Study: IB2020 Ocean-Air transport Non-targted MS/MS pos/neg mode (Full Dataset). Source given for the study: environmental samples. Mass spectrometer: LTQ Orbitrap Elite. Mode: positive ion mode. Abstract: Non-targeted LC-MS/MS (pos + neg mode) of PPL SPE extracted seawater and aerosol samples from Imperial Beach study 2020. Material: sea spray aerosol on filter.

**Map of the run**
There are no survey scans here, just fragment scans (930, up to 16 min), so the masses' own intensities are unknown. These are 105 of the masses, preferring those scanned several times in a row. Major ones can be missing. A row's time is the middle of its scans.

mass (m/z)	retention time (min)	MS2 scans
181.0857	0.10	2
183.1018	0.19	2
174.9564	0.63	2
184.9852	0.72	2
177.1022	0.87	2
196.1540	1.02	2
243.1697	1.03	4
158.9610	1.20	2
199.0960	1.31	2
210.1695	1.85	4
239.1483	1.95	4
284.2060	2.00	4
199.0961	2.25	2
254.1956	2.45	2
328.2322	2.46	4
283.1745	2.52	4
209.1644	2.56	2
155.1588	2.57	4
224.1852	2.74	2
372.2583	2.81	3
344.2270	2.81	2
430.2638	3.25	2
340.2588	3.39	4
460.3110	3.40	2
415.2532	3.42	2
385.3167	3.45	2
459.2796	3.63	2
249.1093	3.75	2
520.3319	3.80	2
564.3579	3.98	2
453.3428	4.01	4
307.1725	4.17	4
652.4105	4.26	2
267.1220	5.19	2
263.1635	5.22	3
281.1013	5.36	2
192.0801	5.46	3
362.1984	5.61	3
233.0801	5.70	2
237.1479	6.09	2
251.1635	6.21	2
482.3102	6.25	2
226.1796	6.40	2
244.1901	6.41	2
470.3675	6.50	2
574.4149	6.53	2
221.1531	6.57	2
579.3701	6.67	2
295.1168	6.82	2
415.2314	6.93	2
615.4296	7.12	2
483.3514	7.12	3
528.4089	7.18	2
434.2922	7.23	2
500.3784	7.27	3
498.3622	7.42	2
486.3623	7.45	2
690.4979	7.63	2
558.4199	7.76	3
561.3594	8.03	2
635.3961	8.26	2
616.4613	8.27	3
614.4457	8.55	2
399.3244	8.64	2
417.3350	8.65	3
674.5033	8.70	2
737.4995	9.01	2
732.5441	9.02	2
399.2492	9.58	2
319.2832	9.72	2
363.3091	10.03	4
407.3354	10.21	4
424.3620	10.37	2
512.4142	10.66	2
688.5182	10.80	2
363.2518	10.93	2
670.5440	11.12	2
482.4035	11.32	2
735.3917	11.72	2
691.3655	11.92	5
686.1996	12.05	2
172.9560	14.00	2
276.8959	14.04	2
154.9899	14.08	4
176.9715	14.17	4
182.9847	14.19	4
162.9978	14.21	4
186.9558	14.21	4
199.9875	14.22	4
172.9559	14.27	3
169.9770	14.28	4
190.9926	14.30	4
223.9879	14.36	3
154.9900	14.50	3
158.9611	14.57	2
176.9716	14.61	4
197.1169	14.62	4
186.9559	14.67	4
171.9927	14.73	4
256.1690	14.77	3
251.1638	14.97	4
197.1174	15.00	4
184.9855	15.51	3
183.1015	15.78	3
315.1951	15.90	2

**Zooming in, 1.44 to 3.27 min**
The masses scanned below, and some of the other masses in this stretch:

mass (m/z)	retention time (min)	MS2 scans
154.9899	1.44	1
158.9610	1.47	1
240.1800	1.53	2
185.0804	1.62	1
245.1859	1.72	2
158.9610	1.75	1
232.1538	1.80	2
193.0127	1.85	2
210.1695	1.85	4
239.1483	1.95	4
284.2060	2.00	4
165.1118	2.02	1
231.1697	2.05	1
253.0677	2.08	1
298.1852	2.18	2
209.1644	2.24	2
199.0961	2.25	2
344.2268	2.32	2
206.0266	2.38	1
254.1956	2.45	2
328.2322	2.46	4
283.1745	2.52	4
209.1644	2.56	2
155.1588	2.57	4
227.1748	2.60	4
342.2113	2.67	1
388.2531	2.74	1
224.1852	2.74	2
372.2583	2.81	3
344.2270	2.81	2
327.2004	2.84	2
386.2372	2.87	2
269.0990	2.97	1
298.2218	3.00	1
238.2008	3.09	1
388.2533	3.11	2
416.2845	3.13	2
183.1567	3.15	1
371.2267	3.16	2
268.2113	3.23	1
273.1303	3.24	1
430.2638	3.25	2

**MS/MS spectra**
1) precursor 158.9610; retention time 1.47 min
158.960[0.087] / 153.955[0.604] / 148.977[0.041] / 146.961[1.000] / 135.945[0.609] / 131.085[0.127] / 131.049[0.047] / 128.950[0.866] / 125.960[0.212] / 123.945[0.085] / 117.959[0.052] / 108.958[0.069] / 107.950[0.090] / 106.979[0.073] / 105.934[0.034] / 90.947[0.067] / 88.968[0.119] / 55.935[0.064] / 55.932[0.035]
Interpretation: Reads as inorganic or metal-containing ion. Estimated probability 0.80.

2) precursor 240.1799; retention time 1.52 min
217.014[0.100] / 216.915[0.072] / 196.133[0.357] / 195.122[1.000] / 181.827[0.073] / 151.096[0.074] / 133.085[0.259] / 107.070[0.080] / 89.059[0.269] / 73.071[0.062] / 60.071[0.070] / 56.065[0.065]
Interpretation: [M+NH4]+ of C10H22O5; best candidate, uncertain: 3,6,9,12-Tetraoxatetradecan-1-ol, CCOCCOCCOCCOCCO. Estimated probability 0.69.
Peaks:
- 89.059 = C4H9O2+
- 107.070 = C4H11O3+ (C6H15NO2 lost)
- 151.096 = C6H15O4+ (C4H11NO lost)
- 195.122 = C8H19O5+ (C2H7N lost)
Structure candidates for C10H22O5 [M+NH4]+, most likely first:
- 69% 3,6,9,12-Tetraoxatetradecan-1-ol, CCOCCOCCOCCOCCO
- 31% other

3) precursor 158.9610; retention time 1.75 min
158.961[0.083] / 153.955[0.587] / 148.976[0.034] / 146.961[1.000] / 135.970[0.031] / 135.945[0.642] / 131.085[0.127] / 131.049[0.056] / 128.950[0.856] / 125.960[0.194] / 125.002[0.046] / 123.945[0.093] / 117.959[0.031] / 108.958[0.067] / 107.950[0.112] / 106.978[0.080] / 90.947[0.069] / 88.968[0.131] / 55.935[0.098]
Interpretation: Reads as inorganic or metal-containing ion. Estimated probability 0.80.

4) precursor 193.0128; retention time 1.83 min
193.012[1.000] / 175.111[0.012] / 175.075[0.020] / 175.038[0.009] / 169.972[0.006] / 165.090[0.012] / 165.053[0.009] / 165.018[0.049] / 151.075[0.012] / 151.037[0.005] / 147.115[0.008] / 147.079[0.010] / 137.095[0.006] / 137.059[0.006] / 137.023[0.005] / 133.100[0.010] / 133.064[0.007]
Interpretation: Tentative composition C9H5O5+. This scan alone may not settle the call.

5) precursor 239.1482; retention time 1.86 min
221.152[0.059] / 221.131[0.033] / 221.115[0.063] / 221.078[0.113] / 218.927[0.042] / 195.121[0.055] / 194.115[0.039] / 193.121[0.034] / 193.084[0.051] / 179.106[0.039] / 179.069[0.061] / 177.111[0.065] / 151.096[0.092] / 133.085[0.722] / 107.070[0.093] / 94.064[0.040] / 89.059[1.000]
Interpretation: [M+H]+ of C10H22O6; a weak lead is pentaethylene glycol, OCCOCCOCCOCCOCCO or something close to it. This scan alone may not settle the call. Estimated probability 0.54.
Peaks:
- 89.059 = C4H9O2+ (C6H14O4 lost)
- 107.070 = C4H11O3+ (C6H12O3 lost)
- 133.085 = C6H13O3+ (C4H10O3 lost)
- 151.096 = C6H15O4+ (C4H8O2 lost)
- 177.111 = C8H17O4+ (C2H6O2 lost)
Structure candidates for C10H22O6 [M+H]+, most likely first:
- 46% pentaethylene glycol, OCCOCCOCCOCCOCCO
- 54% other

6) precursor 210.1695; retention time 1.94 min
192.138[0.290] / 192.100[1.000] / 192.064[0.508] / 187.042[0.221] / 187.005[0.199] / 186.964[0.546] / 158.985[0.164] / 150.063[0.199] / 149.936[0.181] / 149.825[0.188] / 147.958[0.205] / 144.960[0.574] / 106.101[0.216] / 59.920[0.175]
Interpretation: Tentative composition C9H24NO4+. This ion alone may not settle the call.

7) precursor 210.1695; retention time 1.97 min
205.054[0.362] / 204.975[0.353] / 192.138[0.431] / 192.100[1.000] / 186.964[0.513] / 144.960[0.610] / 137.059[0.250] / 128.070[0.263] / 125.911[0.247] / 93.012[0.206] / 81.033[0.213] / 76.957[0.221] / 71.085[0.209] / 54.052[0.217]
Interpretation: Tentative composition C9H24NO4+. This ion alone may not settle the call.

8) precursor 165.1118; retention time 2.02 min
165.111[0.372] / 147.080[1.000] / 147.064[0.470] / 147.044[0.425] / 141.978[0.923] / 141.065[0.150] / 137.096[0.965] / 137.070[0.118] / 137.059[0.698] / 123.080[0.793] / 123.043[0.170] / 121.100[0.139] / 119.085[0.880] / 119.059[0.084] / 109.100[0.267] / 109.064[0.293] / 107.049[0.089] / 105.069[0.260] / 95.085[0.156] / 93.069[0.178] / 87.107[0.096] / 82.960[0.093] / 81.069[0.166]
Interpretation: The ion is C7H17O4+. This scan alone may not settle the call.

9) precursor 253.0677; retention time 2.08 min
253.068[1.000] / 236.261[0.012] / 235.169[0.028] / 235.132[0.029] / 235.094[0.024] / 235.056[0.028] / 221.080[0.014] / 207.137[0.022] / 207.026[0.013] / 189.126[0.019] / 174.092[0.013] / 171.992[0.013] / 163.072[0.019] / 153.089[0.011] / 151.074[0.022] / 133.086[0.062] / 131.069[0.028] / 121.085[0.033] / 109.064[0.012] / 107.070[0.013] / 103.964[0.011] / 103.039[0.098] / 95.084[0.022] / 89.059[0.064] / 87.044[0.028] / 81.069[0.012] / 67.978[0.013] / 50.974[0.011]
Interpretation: Tentative composition C10H14NaO6+. Estimated probability 0.83.
Peaks:
- 81.069 = C6H9+ (C4H5NaO6 lost)
- 87.044 = C4H7O2+ (C6H7NaO4 lost)
- 89.059 = C4H9O2+ (C6H5NaO4 lost)
- 95.084 = C7H11+ (C3H3NaO6 lost)
- 103.039 = C4H7O3+ (C6H7NaO3 lost)
- 107.070 = C4H11O3+ (C6H3NaO3 lost)
- 109.064 = C7H9O+ (C3H5NaO5 lost)
- 131.069 = C6H11O3+ (C4H3NaO3 lost)
- 133.086 = C6H13O3+ (C4HNaO3 lost)
- 151.074 = C9H11O2+ (CH3NaO4 lost)
- 153.089 = C7H14NaO2+ (C3O4 lost)
- 163.072 = C8H12NaO2+ (C2H2O4 lost)
- 207.026 = C8H8NaO5+ (C2H6O lost)
- 235.056 = C10H12NaO5+ (H2O lost)
- 253.068 = C10H14NaO6+ (precursor)

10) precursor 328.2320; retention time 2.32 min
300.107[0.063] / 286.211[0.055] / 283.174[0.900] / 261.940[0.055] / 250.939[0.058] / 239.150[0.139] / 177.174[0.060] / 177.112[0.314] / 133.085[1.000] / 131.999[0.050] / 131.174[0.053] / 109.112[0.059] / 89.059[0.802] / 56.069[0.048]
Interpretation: [M+NH4]+ of C14H30O7; best candidate, uncertain: CCOCCOCCOCCOCCOCCOCCO. Estimated probability 0.62. Likely class: Organooxygen compounds.
Peaks:
- 89.059 = C4H9O2+
- 133.085 = C6H13O3+
- 177.112 = C8H17O4+
- 283.174 = C12H27O7+ (C2H7N lost)
Structure candidates for C14H30O7 [M+NH4]+, most likely first:
- 62% CCOCCOCCOCCOCCOCCOCCO
- 38% other

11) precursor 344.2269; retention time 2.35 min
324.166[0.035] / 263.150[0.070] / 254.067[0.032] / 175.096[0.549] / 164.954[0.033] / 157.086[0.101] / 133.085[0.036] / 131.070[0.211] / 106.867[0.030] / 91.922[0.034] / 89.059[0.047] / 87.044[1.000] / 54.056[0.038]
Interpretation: [M+NH4]+ of C14H30O8; best candidate, uncertain: heptaethylene glycol, OCCOCCOCCOCCOCCOCCOCCO. Estimated probability 0.66.
Peaks:
- 87.044 = C4H7O2+
- 89.059 = C4H9O2+
- 131.070 = C6H11O3+
- 157.086 = C8H13O3+
- 175.096 = C8H15O4+
Structure candidates for C14H30O8 [M+NH4]+, most likely first:
- 66% heptaethylene glycol, OCCOCCOCCOCCOCCOCCOCCO
- 34% other

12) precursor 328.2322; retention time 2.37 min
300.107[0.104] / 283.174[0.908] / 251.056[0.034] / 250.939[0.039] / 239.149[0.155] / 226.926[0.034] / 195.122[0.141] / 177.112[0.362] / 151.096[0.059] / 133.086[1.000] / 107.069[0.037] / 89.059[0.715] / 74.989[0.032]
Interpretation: [M+NH4]+ of C14H30O7; best candidate, uncertain: CCOCCOCCOCCOCCOCCOCCO. Estimated probability 0.62.
Peaks:
- 89.059 = C4H9O2+
- 133.086 = C6H13O3+
- 151.096 = C6H15O4+ (C8H19NO3 lost)
- 177.112 = C8H17O4+
- 195.122 = C8H19O5+ (C6H15NO2 lost)
- 239.149 = C10H23O6+ (C4H11NO lost)
- 283.174 = C12H27O7+ (C2H7N lost)
Structure candidates for C14H30O7 [M+NH4]+, most likely first:
- 62% CCOCCOCCOCCOCCOCCOCCO
- 38% other

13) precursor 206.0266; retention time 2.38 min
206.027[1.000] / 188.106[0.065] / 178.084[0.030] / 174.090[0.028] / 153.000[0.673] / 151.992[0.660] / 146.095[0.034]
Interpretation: Tentative composition C10H8NO2S+. This ion alone may not settle the call. Estimated probability 0.72.
Peaks:
- 151.992 = C7H4O2S+•
- 153.000 = C7H5O2S+ (C3H3N lost)
- 206.027 = C10H8NO2S+ (precursor)

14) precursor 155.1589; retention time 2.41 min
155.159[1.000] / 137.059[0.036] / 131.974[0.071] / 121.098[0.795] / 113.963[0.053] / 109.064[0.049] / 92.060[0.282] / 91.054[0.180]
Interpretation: Formula: undetermined. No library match.

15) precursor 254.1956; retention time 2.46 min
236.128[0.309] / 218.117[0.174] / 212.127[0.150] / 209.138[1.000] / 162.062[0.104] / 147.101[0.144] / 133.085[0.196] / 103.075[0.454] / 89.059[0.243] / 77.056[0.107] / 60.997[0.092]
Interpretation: Ion C11H28NO5+, likely [M+NH4]+ of C11H24O5; structure open. This scan alone may not settle the call. Estimated probability 0.77.
Peaks:
- 89.059 = C4H9O2+
- 103.075 = C5H11O2+
- 133.085 = C6H13O3+
- 209.138 = C9H21O5+ (C2H7N lost)
Structure candidates for C11H24O5 [M+NH4]+, most likely first:
- 11% 1-[2-[2-(2-ethoxyethoxy)ethoxy]ethoxy]-2-methoxyethane, CCOCCOCCOCCOCCOC
- 89% other

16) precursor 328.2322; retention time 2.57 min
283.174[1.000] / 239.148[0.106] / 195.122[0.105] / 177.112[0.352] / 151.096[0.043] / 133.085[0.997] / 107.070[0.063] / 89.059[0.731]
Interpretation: [M+NH4]+ of C14H30O7; best candidate, uncertain: CCOCCOCCOCCOCCOCCOCCO. Estimated probability 0.63. Likely class: Organooxygen compounds.
Peaks:
- 89.059 = C4H9O2+
- 107.070 = C4H11O3+
- 133.085 = C6H13O3+
- 151.096 = C6H15O4+ (C8H19NO3 lost)
- 177.112 = C8H17O4+
- 195.122 = C8H19O5+ (C6H15NO2 lost)
- 239.148 = C10H23O6+ (C4H11NO lost)
- 283.174 = C12H27O7+ (C2H7N lost)
Structure candidates for C14H30O7 [M+NH4]+, most likely first:
- 63% CCOCCOCCOCCOCCOCCOCCO
- 37% other

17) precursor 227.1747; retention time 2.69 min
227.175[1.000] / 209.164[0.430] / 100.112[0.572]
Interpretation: [M+H]+ of C12H22N2O2; best candidate, uncertain: 1,8-diazacyclotetradecane-2,7-dione, O=C1CCCCC(=O)NCCCCCCN1. Estimated probability 0.64.
Peaks:
- 100.112 = C6H14N+ (C6H9NO2 lost)
- 209.164 = C12H21N2O+ (H2O lost)
- 227.175 = C12H23N2O2+ (precursor)
Structure candidates for C12H22N2O2 [M+H]+, most likely first:
- 64% 1,8-diazacyclotetradecane-2,7-dione, O=C1CCCCC(=O)NCCCCCCN1
- 36% other

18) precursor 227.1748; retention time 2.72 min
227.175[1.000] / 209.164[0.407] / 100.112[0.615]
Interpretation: [M+H]+ of C12H22N2O2; best candidate, uncertain: 1,8-diazacyclotetradecane-2,7-dione, O=C1CCCCC(=O)NCCCCCCN1. Estimated probability 0.65.
Peaks:
- 100.112 = C6H14N+ (C6H9NO2 lost)
- 209.164 = C12H21N2O+ (H2O lost)
- 227.175 = C12H23N2O2+ (precursor)
Structure candidates for C12H22N2O2 [M+H]+, most likely first:
- 65% 1,8-diazacyclotetradecane-2,7-dione, O=C1CCCCC(=O)NCCCCCCN1
- 35% other

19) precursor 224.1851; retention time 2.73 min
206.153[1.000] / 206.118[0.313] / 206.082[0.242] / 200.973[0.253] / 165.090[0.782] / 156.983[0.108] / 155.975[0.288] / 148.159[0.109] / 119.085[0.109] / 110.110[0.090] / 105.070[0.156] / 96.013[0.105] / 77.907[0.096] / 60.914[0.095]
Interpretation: Formula: undetermined. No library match.

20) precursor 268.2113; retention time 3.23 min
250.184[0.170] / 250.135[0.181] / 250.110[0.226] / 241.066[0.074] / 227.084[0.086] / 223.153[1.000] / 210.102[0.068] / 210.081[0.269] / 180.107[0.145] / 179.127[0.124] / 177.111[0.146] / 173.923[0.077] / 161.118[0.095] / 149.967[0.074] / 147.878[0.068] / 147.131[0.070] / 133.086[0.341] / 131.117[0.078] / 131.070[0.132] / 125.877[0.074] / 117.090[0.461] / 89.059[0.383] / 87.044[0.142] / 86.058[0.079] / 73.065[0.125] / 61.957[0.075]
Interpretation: Ion C12H30NO5+, likely [M+NH4]+ of C12H26O5; structure open. Estimated probability 0.85.
Peaks:
- 73.065 = C4H9O+
- 87.044 = C4H7O2+
- 89.059 = C4H9O2+
- 117.090 = C6H13O2+
- 131.070 = C6H11O3+
- 133.086 = C6H13O3+
- 179.127 = C8H19O4+ (C4H11NO lost)
- 223.153 = C10H23O5+ (C2H7N lost)
Structure candidates for C12H26O5 [M+NH4]+, most likely first:
- 10% 3,6,9,12,15-Pentaoxaheptadecane, CCOCCOCCOCCOCCOCC
- 90% other

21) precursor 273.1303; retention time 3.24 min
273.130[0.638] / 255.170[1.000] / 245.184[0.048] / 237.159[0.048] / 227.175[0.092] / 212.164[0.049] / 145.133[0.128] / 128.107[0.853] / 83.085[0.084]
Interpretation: Low-mass fragments fit 128.107 C7H14NO+, 83.085 C6H11+. Formula: undetermined. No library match.

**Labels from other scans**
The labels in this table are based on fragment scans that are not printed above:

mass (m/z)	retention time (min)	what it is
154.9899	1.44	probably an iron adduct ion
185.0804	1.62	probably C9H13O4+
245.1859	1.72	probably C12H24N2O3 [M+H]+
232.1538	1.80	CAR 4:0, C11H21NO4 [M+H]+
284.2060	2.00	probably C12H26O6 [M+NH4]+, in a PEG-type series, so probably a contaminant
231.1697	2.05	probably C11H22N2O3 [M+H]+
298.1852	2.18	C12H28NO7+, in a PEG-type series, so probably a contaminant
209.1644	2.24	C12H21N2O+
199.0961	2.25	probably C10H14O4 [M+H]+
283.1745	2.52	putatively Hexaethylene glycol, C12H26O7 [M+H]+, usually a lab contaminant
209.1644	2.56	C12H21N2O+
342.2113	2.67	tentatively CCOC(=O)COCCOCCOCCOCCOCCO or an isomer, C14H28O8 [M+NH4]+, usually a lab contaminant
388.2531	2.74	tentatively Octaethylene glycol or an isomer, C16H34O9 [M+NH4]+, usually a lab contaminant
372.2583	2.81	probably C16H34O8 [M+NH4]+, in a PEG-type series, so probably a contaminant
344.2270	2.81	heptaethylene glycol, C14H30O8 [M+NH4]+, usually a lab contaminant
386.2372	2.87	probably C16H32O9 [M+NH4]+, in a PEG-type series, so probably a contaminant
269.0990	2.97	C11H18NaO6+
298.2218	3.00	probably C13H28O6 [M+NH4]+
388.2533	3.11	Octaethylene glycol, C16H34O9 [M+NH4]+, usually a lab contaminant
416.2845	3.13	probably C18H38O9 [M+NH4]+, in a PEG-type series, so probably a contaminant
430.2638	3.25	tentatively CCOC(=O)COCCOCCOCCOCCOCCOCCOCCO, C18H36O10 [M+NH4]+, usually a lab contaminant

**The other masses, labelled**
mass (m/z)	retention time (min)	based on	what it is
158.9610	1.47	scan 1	probably an inorganic or metal-containing ion
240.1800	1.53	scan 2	tentatively 3,6,9,12-Tetraoxatetradecan-1-ol, C10H22O5 [M+NH4]+, usually a lab contaminant
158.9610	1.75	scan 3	probably an inorganic or metal-containing ion
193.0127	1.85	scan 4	tentatively C9H5O5+
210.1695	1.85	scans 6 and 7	tentatively C9H24NO4+
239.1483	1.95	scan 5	tentatively pentaethylene glycol or an isomer, C10H22O6 [M+H]+, usually a lab contaminant
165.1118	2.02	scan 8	probably C7H17O4+
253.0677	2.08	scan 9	tentatively C10H14NaO6+
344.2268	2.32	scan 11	tentatively heptaethylene glycol, C14H30O8 [M+NH4]+, usually a lab contaminant
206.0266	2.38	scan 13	tentatively C10H8NO2S+
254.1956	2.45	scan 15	probably C11H24O5 [M+NH4]+
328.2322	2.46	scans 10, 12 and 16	tentatively CCOCCOCCOCCOCCOCCOCCO, C14H30O7 [M+NH4]+, usually a lab contaminant
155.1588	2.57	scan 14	unassigned
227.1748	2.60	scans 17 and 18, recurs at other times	tentatively 1,8-diazacyclotetradecane-2,7-dione, C12H22N2O2 [M+H]+, usually a lab contaminant (perhaps background, or a peak's tail)
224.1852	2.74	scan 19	unassigned
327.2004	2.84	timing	probably [M+H]+ of the molecule that gives 344.2270 (heptaethylene glycol), usually a lab contaminant
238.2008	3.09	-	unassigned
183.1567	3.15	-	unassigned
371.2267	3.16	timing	probably [M+H]+ of the molecule that gives 388.2533 (Octaethylene glycol), usually a lab contaminant
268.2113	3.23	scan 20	probably C12H26O5 [M+NH4]+
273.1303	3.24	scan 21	unassigned

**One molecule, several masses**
- At 2.81 min, 2 masses probably come from one molecule, heptaethylene glycol (C14H30O8), usually a lab contaminant: 344.2270 [M+NH4]+ and 327.2004 [M+H]+.
- At 3.11 min, 2 masses probably come from one molecule, Octaethylene glycol (C16H34O9), usually a lab contaminant: 388.2533 [M+NH4]+ and 371.2267 [M+H]+.